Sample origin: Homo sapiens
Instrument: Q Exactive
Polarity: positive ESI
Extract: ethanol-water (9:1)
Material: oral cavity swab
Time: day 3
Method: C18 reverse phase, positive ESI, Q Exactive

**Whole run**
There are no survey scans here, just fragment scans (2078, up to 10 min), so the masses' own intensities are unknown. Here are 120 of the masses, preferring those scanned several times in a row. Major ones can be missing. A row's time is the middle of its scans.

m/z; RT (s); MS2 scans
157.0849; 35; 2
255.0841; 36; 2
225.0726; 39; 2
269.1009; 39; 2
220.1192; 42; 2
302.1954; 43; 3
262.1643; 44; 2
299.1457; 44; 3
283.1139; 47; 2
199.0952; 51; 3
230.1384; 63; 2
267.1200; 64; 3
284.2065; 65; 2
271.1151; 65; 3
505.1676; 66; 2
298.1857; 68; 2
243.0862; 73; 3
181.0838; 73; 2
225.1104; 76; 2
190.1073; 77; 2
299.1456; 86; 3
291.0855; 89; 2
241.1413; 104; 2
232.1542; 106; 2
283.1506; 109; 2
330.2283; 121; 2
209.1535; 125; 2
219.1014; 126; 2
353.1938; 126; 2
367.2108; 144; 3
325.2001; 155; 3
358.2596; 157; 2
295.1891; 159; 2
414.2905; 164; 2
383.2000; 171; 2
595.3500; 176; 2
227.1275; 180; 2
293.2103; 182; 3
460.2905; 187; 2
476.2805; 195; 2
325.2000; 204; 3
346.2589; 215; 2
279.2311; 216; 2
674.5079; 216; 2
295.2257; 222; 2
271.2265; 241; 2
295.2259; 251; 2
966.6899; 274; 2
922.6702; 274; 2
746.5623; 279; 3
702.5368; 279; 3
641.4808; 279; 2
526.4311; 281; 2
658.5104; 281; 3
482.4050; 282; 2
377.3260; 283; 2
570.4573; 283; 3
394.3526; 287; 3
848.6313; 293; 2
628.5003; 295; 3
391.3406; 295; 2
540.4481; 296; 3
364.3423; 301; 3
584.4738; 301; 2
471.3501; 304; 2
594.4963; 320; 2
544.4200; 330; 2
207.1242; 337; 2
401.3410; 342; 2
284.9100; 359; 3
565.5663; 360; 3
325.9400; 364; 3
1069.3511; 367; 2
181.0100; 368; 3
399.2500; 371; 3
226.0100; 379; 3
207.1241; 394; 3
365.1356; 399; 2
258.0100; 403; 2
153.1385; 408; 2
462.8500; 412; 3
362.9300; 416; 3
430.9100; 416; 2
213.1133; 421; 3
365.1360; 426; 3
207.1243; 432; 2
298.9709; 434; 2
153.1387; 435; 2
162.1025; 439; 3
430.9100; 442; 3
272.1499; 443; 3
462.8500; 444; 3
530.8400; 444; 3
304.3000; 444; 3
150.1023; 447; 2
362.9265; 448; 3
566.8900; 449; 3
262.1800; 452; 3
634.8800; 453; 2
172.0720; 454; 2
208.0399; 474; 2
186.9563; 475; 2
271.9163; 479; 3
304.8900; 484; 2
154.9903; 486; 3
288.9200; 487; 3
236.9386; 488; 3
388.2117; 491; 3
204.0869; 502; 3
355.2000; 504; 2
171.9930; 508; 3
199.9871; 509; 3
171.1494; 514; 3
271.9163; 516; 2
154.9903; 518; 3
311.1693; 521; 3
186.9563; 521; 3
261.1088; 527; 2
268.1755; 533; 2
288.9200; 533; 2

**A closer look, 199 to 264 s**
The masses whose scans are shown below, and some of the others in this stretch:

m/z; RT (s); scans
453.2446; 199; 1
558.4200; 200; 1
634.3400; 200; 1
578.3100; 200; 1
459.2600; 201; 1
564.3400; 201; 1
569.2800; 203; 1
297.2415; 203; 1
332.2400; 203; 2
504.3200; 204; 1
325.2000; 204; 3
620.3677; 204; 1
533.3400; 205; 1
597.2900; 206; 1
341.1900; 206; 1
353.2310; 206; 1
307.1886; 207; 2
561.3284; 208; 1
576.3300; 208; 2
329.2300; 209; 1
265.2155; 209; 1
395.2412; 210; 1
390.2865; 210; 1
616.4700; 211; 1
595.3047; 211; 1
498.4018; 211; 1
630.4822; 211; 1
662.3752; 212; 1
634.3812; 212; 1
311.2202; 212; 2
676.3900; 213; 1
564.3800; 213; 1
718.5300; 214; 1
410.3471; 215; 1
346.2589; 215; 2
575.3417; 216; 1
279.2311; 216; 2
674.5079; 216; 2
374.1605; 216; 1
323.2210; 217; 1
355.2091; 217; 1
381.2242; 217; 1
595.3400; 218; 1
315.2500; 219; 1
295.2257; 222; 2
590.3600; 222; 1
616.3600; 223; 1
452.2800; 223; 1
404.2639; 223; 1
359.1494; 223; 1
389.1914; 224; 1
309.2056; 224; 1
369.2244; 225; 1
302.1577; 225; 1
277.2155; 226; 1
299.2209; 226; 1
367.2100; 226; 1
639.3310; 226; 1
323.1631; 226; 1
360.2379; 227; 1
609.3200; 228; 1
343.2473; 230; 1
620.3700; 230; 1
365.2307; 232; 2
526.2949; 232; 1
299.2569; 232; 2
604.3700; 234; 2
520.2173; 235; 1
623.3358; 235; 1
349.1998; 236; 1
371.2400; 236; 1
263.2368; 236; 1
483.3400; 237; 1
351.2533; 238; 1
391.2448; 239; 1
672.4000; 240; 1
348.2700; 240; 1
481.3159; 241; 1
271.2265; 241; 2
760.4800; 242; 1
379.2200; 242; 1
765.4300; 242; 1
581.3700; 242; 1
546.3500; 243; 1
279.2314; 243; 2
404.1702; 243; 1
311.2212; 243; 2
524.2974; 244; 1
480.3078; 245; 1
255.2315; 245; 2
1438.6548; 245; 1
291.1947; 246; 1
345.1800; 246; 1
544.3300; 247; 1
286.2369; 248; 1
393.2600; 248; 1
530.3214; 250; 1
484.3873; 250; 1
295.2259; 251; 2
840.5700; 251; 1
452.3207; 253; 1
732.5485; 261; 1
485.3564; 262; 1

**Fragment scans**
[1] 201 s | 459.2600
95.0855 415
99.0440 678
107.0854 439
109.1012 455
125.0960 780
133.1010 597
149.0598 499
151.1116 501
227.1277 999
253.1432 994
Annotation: The ion is C23H39O9+.
Peaks: 95.0855 C7H11+; 99.0440 C5H7O2+; 107.0854 C8H11+; 109.1012 C8H13+; 125.0960 C8H13O+; 133.1010 C10H13+; 149.0598 C9H9O2+; 151.1116 C10H15O+; 227.1277 C12H19O4+; 253.1432 C14H21O4+

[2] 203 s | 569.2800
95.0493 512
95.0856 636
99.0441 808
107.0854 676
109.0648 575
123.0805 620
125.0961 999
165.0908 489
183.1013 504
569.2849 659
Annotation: Fragments with one fitting formula: 107.0854 C8H11+, 95.0856 C7H11+. Candidate ion formulas, none certain: C25H45O14+, score 0.42. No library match.

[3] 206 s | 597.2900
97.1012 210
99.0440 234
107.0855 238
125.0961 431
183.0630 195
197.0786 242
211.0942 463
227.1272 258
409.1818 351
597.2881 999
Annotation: Best ion formula, uncertain: C28H46NaO12+.
Peaks: 97.1012 C7H13+; 99.0440 C5H7O2+; 107.0855 C8H11+; 125.0961 C8H13O+; 183.0630 C7H12NaO4+; 197.0786 C8H14NaO4+; 211.0942 C9H16NaO4+; 227.1272 C12H19O4+; 409.1818 C19H30NaO8+; 597.2881 C28H46NaO12+ precursor

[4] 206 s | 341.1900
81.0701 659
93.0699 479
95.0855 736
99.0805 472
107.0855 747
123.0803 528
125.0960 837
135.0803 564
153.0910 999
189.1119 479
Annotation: Fragments with one fitting formula: 107.0855 C8H11+, 95.0855 C7H11+, 93.0699 C7H9+, 81.0701 C6H9+. Formula: undetermined. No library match.

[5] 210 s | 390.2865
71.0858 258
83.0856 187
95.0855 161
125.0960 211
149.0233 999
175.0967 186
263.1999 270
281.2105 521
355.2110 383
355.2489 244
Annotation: Best ion formula, uncertain: C20H40NO6+. This ion alone may not settle the call.
Peaks: 71.0858 C5H11+; 83.0856 C6H11+; 95.0855 C7H11+; 125.0960 C8H13O+; 149.0233 C8H5O3+; 175.0967 C8H15O4+; 263.1999 C17H27O2+; 281.2105 C17H29O3+; 355.2489 C20H35O5+ (H2O + NH3 lost)

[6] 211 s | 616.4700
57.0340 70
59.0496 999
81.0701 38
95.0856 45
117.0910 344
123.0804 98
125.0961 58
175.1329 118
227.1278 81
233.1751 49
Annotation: Fragments with one fitting formula: 59.0496 C3H7O+, 57.0340 C3H5O+. Candidate ion formulas, none certain: C34H67NO6P+, score 0.47. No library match.

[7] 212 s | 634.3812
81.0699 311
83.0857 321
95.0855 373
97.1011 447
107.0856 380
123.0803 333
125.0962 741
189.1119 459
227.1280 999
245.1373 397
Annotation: Best ion formula, uncertain: C31H56NO12+.
Peaks: 81.0699 C6H9+; 83.0857 C6H11+; 95.0855 C7H11+; 97.1011 C7H13+; 107.0856 C8H11+; 123.0803 C8H11O+; 125.0962 C8H13O+; 189.1119 C9H17O4+; 227.1280 C12H19O4+; 245.1373 C12H21O5+

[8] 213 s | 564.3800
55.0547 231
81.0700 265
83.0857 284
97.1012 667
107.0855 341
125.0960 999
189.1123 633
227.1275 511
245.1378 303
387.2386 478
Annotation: Fragments with one fitting formula: 107.0855 C8H11+, 97.1012 C7H13+, 83.0857 C6H11+, 81.0700 C6H9+, 55.0547 C4H7+. Formula: undetermined. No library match.

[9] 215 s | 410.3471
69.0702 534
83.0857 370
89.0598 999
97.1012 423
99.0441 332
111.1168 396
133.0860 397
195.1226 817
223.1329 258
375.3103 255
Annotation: Ion C21H48NO6+, likely [M+NH4]+ of C21H44O6; structure open.
Peaks: 69.0702 C5H9+; 83.0857 C6H11+; 97.1012 C7H13+; 99.0441 C5H7O2+; 111.1168 C8H15+; 195.1226 C8H19O5+; 375.3103 C21H43O5+ (H2O + NH3 lost)

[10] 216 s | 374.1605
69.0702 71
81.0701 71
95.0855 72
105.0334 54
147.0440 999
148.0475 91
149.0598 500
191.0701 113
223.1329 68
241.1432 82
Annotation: Ion C20H24NO6+, likely [M+NH4]+ of C20H20O6; structure open.
Peaks: 69.0702 C5H9+; 81.0701 C6H9+; 95.0855 C7H11+; 105.0334 C7H5O+; 147.0440 C9H7O2+; 149.0598 C9H9O2+; 191.0701 C11H11O3+; 223.1329 C13H19O3+

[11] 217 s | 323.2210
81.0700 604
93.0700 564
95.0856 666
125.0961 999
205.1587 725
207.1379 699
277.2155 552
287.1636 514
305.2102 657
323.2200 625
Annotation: The ion is C19H31O4+.
Peaks: 81.0700 C6H9+; 93.0700 C7H9+; 95.0856 C7H11+; 125.0961 C8H13O+; 205.1587 C14H21O+; 207.1379 C13H19O2+; 277.2155 C18H29O2+ (CH2O2 lost); 305.2102 C19H29O3+ (H2O lost); 323.2200 C19H31O4+ precursor

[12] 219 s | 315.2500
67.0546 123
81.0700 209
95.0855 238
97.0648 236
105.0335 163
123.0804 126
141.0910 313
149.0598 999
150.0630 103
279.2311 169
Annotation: Ion C18H35O4+, likely [M+H]+ of C18H34O4; structure open. Class: Fatty Acyls.
Peaks: 67.0546 C5H7+; 81.0700 C6H9+; 95.0855 C7H11+; 97.0648 C6H9O+; 105.0335 C7H5O+; 123.0804 C8H11O+; 141.0910 C8H13O2+; 279.2311 C18H31O2+ (2 H2O lost)

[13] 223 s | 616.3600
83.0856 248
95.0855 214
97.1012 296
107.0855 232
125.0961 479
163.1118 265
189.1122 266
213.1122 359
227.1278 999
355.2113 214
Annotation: Fragments with one fitting formula: 107.0855 C8H11+, 97.1012 C7H13+, 95.0855 C7H11+, 83.0856 C6H11+. Candidate ion formulas, none certain: C31H55NO9P+, score 0.28. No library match.

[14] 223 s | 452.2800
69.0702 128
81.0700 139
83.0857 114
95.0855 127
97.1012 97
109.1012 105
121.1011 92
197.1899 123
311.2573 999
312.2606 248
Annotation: The ion is C21H43NO7P+. Class: Glycerophospholipids.
Peaks: 69.0702 C5H9+; 81.0700 C6H9+; 83.0857 C6H11+; 95.0855 C7H11+; 97.1012 C7H13+; 109.1012 C8H13+; 121.1011 C9H13+; 197.1899 C13H25O+; 311.2573 C19H35O3+

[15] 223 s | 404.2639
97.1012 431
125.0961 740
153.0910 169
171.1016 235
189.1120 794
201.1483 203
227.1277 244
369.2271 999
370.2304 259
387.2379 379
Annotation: Ion C20H38NO7+, likely [M+NH4]+ of C20H34O7; structure open.
Peaks: 97.1012 C7H13+; 125.0961 C8H13O+; 153.0910 C9H13O2+; 171.1016 C9H15O3+; 189.1120 C9H17O4+; 201.1483 C11H21O3+; 227.1277 C12H19O4+; 369.2271 C20H33O6+ (H2O + NH3 lost); 387.2379 C20H35O7+ (NH3 lost)

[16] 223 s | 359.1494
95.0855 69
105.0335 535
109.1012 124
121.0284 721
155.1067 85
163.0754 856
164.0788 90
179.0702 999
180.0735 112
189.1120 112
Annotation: Ion C20H23O6+, likely [M+H]+ of C20H22O6; structure open. Class: Benzene and substituted derivatives.
Peaks: 95.0855 C7H11+; 105.0335 C7H5O+; 109.1012 C8H13+; 121.0284 C7H5O2+; 155.1067 C9H15O2+; 163.0754 C10H11O2+; 179.0702 C10H11O3+; 189.1120 C9H17O4+

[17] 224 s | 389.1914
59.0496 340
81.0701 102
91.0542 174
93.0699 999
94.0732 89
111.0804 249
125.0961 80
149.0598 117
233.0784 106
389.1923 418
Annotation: Ion C20H30NaO6+, likely [M+Na]+ of C20H30O6; structure open.
Peaks: 59.0496 C3H7O+; 81.0701 C6H9+; 91.0542 C7H7+; 93.0699 C7H9+; 111.0804 C7H11O+; 125.0961 C8H13O+; 149.0598 C9H9O2+; 233.0784 C11H14NaO4+; 389.1923 C20H30NaO6+ precursor

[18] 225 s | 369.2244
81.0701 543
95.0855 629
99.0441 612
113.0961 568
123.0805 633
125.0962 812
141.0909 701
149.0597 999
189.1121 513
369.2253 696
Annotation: Elutes with scan 15, and together they fit one molecule, C20H34O7, as [M+NH4]+ there and [M+H-H2O]+ here. That would make the ion C20H33O6+.
Peaks: 81.0701 C6H9+; 95.0855 C7H11+; 99.0441 C5H7O2+; 113.0961 C7H13O+; 123.0805 C8H11O+; 125.0962 C8H13O+; 141.0909 C8H13O2+; 149.0597 C9H9O2+; 189.1121 C9H17O4+; 369.2253 C20H33O6+ precursor

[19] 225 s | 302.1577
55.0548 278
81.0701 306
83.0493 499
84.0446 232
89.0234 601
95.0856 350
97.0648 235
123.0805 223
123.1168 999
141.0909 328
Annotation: Best ion formula, uncertain: C14H24NO6+. This scan alone may not settle the call.
Peaks: 55.0548 C4H7+; 81.0701 C6H9+; 83.0493 C5H7O+; 84.0446 C4H6NO+; 89.0234 C3H5O3+; 95.0856 C7H11+; 97.0648 C6H9O+; 123.0805 C8H11O+; 123.1168 C9H15+; 141.0909 C8H13O2+

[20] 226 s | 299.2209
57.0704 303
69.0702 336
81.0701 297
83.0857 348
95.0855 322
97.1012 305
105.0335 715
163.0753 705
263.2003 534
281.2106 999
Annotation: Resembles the [M+H-H2O]+ spectrum of FA 18:2;O3 (m/z 311.2217); the precursor differs by -C. Ion formula C17H31O4+. The scaffold is a hypothesis.
Peaks: 57.0704 C4H9+; 69.0702 C5H9+; 81.0701 C6H9+; 83.0857 C6H11+; 95.0855 C7H11+; 97.1012 C7H13+; 263.2003 C17H27O2+ (2 H2O lost); 281.2106 C17H29O3+ (H2O lost)

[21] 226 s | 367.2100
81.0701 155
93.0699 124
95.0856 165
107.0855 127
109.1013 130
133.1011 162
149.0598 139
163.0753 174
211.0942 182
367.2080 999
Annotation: Appears at about the same time as scan 17, and together they fit one molecule, C20H30O6, as [M+Na]+ there and [M+H]+ here. From this scan alone: Ion C18H32NaO6+, likely [M+Na]+ of C18H32O6; structure open. This scan alone may not settle the call.
Peaks: 81.0701 C6H9+; 93.0699 C7H9+; 95.0856 C7H11+; 107.0855 C8H11+; 109.1013 C8H13+; 133.1011 C10H13+; 149.0598 C9H9O2+; 163.0753 C10H11O2+; 211.0942 C9H16NaO4+; 367.2080 C18H32NaO6+ precursor

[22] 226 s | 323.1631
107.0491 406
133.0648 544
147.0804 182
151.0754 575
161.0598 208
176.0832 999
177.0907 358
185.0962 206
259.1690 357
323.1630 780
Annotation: Candidate ion formulas, none certain: C21H23O3+, score 0.79. Assuming C21H23O3+: peaks explained: 185.0962 C13H13O+, 177.0907 C11H13O2+, 161.0598 C10H9O2+, 151.0754 C9H11O2+, 147.0804 C10H11O+, 133.0648 C9H9O+, 107.0491 C7H7O+. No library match.

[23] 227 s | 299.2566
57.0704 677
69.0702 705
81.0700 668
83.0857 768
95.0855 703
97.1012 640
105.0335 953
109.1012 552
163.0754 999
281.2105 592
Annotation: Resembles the [M+H]+ spectrum of FA 18:1 (m/z 283.2632); the precursor differs by +O. That gives C18H34O3 ([M+H]+). Treat the relationship as a lead only.
Peaks: 57.0704 C4H9+; 69.0702 C5H9+; 81.0700 C6H9+; 83.0857 C6H11+; 95.0855 C7H11+; 97.1012 C7H13+; 109.1012 C8H13+

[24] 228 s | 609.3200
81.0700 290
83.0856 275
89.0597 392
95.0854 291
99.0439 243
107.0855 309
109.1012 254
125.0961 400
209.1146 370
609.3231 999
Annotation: Ion C30H50NaO11+, likely [M+Na]+ of C30H50O11; structure open. Class: Glycerolipids. This ion alone may not settle the call.
Peaks: 81.0700 C6H9+; 83.0856 C6H11+; 89.0597 C4H9O2+; 95.0854 C7H11+; 99.0439 C5H7O2+; 107.0855 C8H11+; 109.1012 C8H13+; 125.0961 C8H13O+; 209.1146 C10H18NaO3+; 609.3231 C30H50NaO11+ precursor

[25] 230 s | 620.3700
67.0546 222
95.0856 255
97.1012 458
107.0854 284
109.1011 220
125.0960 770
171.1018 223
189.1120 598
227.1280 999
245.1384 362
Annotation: Fragments with one fitting formula: 109.1011 C8H13+, 107.0854 C8H11+, 97.1012 C7H13+, 95.0856 C7H11+, 67.0546 C5H7+. Formula: undetermined. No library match.

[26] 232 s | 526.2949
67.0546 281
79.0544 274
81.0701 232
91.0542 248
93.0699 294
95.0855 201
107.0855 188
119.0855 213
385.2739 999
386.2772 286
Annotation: [M+H]+ of LPE 22:6, C27H44NO7P (rule-based lipid annotation). Double-bond position and branching are not determined.
Peaks: 67.0546 C5H7+; 79.0544 C6H7+; 81.0701 C6H9+; 91.0542 C7H7+; 93.0699 C7H9+; 95.0855 C7H11+; 107.0855 C8H11+; 119.0855 C9H11+; 385.2739 C25H37O3+

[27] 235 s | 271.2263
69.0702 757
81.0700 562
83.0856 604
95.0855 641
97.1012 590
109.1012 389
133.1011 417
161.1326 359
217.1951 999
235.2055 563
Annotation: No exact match. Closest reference: 16-hydroxypalmitic acid, O=C(O)CCCCCCCCCCCCCCCO ([M+H]+ 273.2424), shifted by -2.0157 (-H2). Likely C16H30O3, observed as [M+H]+. Most simply two fewer hydrogens (one more ring or double bond), position undetermined. The link is tentative.
Peaks: 69.0702 C5H9+; 81.0700 C6H9+; 83.0856 C6H11+; 95.0855 C7H11+; 97.1012 C7H13+; 109.1012 C8H13+; 133.1011 C10H13+; 217.1951 C16H25+ (3 H2O lost); 235.2055 C16H27O+ (2 H2O lost)

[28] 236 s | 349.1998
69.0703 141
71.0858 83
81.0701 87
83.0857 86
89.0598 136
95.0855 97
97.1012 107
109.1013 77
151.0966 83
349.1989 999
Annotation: The ion is C18H30NaO5+.
Peaks: 69.0703 C5H9+; 71.0858 C5H11+; 81.0701 C6H9+; 83.0857 C6H11+; 95.0855 C7H11+; 97.1012 C7H13+; 109.1013 C8H13+; 151.0966 C6H15O4+; 349.1989 C18H30NaO5+ precursor

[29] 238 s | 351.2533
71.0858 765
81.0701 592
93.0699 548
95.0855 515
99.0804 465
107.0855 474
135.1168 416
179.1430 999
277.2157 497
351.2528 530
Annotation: The ion is C21H35O4+.
Peaks: 71.0858 C5H11+; 81.0701 C6H9+; 93.0699 C7H9+; 95.0855 C7H11+; 99.0804 C6H11O+; 107.0855 C8H11+; 135.1168 C10H15+; 179.1430 C12H19O+; 277.2157 C18H29O2+ (C3H6O2 lost); 351.2528 C21H35O4+ precursor

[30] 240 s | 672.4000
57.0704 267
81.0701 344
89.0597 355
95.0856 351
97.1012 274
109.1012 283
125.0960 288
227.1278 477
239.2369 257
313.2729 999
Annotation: Fragments with one fitting formula: 109.1012 C8H13+, 97.1012 C7H13+, 95.0856 C7H11+, 89.0597 C4H9O2+, 81.0701 C6H9+, 57.0704 C4H9+. Formula: undetermined. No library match.

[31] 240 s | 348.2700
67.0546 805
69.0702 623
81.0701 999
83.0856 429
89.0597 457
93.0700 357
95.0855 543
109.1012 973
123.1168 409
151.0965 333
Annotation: Fragments with one fitting formula: 123.1168 C9H15+, 109.1012 C8H13+, 95.0855 C7H11+, 93.0700 C7H9+, 89.0597 C4H9O2+, 83.0856 C6H11+, 81.0701 C6H9+, 69.0702 C5H9+, 67.0546 C5H7+. Formula: undetermined. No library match.

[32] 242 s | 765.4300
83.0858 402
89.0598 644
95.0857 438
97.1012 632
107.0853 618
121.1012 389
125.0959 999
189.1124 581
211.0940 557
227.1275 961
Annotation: Fragments with one fitting formula: 121.1012 C9H13+, 107.0853 C8H11+, 97.1012 C7H13+, 95.0857 C7H11+, 89.0598 C4H9O2+, 83.0858 C6H11+. Formula: undetermined. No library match.

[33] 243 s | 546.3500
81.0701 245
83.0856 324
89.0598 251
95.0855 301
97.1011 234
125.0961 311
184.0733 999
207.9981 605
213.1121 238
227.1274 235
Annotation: Fragments with one fitting formula: 97.1011 C7H13+, 95.0855 C7H11+, 89.0598 C4H9O2+, 83.0856 C6H11+, 81.0701 C6H9+. Formula: undetermined. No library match.

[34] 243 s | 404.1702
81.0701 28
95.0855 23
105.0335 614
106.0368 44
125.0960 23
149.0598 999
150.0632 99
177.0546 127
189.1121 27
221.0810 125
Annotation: Ion C21H26NO7+, likely [M+NH4]+ of C21H22O7; structure open.
Peaks: 105.0335 C7H5O+; 149.0598 C9H9O2+; 177.0546 C10H9O3+; 221.0810 C12H13O4+
Possible structures for C21H22O7 [M+NH4]+ (probability): O=C(OCCOCCOCCOC(=O)c1ccccc1)C(=O)c1ccccc1 44%; CC(OC(=O)c1ccccc1)C(=O)OCCOCCOC(=O)c1ccccc1 (in silico) 8%; other 48%

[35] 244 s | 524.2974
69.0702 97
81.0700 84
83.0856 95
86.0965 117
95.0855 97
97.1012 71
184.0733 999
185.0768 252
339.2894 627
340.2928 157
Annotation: Ion C24H47NO9P+, likely [M+H]+ of C24H46NO9P; structure open. Class: Glycerophospholipids.
Peaks: 69.0702 C5H9+; 81.0700 C6H9+; 83.0856 C6H11+; 86.0965 C5H12N+; 95.0855 C7H11+; 97.1012 C7H13+; 184.0733 C5H15NO4P+; 339.2894 C21H39O3+

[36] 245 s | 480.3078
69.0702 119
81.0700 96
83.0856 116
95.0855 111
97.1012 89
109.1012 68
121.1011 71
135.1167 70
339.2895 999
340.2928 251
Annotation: lysophosphatidylethanolamine; LPE 18:1; C23H46NO7P; [M+H]+. Double-bond position and branching are not determined.
Peaks: 69.0702 C5H9+; 81.0700 C6H9+; 83.0856 C6H11+; 95.0855 C7H11+; 97.1012 C7H13+; 109.1012 C8H13+; 121.1011 C9H13+; 135.1167 C10H15+; 339.2895 C21H39O3+

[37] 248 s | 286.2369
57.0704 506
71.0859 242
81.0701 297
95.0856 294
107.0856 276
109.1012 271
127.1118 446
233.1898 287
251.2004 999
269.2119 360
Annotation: The ion is C16H32NO3+.
Peaks: 57.0704 C4H9+; 71.0859 C5H11+; 81.0701 C6H9+; 95.0856 C7H11+; 107.0856 C8H11+; 109.1012 C8H13+; 127.1118 C8H15O+; 233.1898 C16H25O+ (2 H2O + NH3 lost); 251.2004 C16H27O2+ (H2O + NH3 lost); 269.2119 C16H29O3+ (NH3 lost)

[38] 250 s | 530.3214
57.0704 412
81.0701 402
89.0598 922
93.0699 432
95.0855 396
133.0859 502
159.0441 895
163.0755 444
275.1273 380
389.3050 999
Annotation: Level 3: LPE 22:4 | C27H48NO7P | [M+H]+. Double-bond position and branching are not determined.
Peaks: 57.0704 C4H9+; 81.0701 C6H9+; 93.0699 C7H9+; 95.0855 C7H11+; 159.0441 C10H7O2+; 163.0755 C10H11O2+; 275.1273 C16H19O4+; 389.3050 C25H41O3+

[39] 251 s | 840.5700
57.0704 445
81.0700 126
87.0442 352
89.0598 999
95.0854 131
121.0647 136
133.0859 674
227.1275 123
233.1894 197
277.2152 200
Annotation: [M+NH4]+ of C42H78O15, probably Triton X-100.14, CC(C)(C)CC(C)(C)c1ccc(OCCOCCOCCOCCOCCOCCOCCOCCOCCOCCOCCOCCOCCOCCO)cc1. Class: Benzene and substituted derivatives.
Peaks: 57.0704 C4H9+ (*C(C)(C)C); 81.0700 C6H9+; 87.0442 C4H7O2+; 89.0598 C4H9O2+ (*CCOCCO); 95.0854 C7H11+; 121.0647 C8H9O+; 133.0859 C6H13O3+ (*CCOCCOCCO); 227.1275 C12H19O4+; 233.1894 C16H25O+ (*CCOc1ccc(C(C)(C)CC(C)(C)C)cc1); 277.2152 C18H29O2+ (*CCOCCOc1ccc(C(C)(C)CC(C)(C)C)cc1)
Possible structures for C42H78O15 [M+NH4]+ (probability): Triton X-100.14, CC(C)(C)CC(C)(C)c1ccc(OCCOCCOCCOCCOCCOCCOCCOCCOCCOCCOCCOCCOCCOCCO)cc1 73%; CCCCCCCCc1ccc(OCCOCCOCCOCCOCCOCCOCCOCCOCCOCCOCCOCCOCCOCCO)cc1 3%; other 24%

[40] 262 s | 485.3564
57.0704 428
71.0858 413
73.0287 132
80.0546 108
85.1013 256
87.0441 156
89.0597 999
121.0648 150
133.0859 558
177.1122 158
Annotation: Fragments with one fitting formula: 89.0597 C4H9O2+, 87.0441 C4H7O2+, 85.1013 C6H13+, 73.0287 C3H5O2+, 71.0858 C5H11+, 57.0704 C4H9+. Candidate ion formulas, none certain: C26H49N2O6+, score 0.12. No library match.

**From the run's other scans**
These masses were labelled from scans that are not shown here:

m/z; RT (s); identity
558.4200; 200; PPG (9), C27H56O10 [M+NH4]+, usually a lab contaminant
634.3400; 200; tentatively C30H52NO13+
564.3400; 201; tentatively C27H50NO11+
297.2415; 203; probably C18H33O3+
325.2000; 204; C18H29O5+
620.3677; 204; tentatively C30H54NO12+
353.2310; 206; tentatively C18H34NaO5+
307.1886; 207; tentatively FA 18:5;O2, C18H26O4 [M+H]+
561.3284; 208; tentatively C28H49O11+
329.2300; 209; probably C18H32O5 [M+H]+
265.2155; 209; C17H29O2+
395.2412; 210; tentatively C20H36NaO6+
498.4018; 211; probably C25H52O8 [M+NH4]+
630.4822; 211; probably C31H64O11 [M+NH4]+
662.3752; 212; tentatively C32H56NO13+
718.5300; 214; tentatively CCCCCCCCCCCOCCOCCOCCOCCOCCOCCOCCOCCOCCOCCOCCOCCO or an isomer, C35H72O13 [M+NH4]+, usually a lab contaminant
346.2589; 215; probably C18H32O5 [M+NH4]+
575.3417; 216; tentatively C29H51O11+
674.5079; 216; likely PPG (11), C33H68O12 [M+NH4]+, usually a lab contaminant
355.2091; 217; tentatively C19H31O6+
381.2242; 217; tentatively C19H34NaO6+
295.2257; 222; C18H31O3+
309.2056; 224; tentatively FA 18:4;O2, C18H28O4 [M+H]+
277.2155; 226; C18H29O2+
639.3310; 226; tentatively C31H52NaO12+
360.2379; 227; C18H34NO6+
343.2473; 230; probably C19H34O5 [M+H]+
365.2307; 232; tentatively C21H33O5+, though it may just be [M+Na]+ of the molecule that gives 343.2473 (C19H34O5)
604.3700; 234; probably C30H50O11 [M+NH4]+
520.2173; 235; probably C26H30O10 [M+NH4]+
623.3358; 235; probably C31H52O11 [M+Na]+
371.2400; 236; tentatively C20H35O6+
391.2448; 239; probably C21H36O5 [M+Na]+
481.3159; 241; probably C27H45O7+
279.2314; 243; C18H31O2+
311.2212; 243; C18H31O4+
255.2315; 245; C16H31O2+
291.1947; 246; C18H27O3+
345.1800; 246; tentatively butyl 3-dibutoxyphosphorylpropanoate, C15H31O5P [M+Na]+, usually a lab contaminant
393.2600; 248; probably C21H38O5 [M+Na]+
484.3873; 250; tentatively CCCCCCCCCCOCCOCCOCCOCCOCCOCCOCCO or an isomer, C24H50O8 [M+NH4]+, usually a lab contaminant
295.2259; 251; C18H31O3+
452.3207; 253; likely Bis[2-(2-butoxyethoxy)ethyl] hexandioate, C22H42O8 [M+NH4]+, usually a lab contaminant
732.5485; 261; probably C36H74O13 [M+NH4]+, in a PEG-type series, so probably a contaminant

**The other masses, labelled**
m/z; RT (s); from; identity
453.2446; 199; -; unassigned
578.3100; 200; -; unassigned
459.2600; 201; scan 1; C23H39O9+
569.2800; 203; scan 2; unassigned
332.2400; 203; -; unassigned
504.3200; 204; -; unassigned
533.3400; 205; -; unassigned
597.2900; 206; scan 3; tentatively C28H46NaO12+
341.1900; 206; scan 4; unassigned
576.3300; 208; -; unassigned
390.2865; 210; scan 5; tentatively C20H40NO6+
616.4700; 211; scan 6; unassigned
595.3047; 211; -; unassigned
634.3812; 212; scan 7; tentatively C31H56NO12+
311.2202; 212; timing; probably [M+H-H2O]+ of the molecule that gives 329.2300 (C18H32O5)
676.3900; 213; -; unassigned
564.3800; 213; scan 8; unassigned
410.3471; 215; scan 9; probably C21H44O6 [M+NH4]+
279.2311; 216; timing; probably [M+H-2H2O]+ of the molecule that gives 315.2500 (C18H34O4)
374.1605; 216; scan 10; probably C20H20O6 [M+NH4]+
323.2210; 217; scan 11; C19H31O4+
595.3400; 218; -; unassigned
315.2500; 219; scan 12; probably C18H34O4 [M+H]+
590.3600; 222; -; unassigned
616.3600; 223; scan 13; unassigned
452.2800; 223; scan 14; C21H43NO7P+
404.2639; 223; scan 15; probably C20H34O7 [M+NH4]+
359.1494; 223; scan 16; probably C20H22O6 [M+H]+
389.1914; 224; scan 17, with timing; probably C20H30O6 [M+Na]+, though it may just be [M+2Na-H]+ of the molecule that gives 367.2100 (C18H32O6)
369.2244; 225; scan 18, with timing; probably [M+H-H2O]+ of the molecule that gives 404.2639 (C20H34O7)
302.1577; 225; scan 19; tentatively C14H24NO6+
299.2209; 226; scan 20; C17H31O4+
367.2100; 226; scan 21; probably C18H32O6 [M+Na]+
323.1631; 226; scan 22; unassigned
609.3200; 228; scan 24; probably C30H50O11 [M+Na]+
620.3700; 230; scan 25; unassigned
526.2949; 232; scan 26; LPE 22:6, C27H44NO7P [M+H]+
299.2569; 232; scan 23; probably C18H34O3 [M+H]+
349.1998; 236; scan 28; C18H30NaO5+
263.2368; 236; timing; probably [M+H-2H2O]+ of the molecule that gives 299.2569 (C18H34O3)
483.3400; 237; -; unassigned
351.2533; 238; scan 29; C21H35O4+
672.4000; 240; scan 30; unassigned
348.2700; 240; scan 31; unassigned
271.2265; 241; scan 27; probably C16H30O3 [M+H]+
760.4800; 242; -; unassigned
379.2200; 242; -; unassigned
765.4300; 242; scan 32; unassigned
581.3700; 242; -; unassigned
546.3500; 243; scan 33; unassigned
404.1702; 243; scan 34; probably C21H22O7 [M+NH4]+
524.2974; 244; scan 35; probably C24H46NO9P [M+H]+
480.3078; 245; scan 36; LPE 18:1, C23H46NO7P [M+H]+
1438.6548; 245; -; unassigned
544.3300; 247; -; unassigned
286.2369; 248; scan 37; C16H32NO3+
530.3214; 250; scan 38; LPE 22:4, C27H48NO7P [M+H]+
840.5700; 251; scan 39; likely Triton X-100.14, C42H78O15 [M+NH4]+, usually a lab contaminant
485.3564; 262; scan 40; unassigned

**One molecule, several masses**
- At 209 s, 2 masses probably come from one molecule, C18H32O5: 329.2300 [M+H]+ and 311.2202 [M+H-H2O]+.
- At 219 s, 2 masses probably come from one molecule, C18H34O4: 315.2500 [M+H]+ and 279.2311 [M+H-2H2O]+.
- At 223 s, 2 masses probably come from one molecule, C20H34O7: 404.2639 [M+NH4]+ and 369.2244 [M+H-H2O]+.
- At 232 s, 2 masses probably come from one molecule, C18H34O3: 299.2569 [M+H]+ and 263.2368 [M+H-2H2O]+.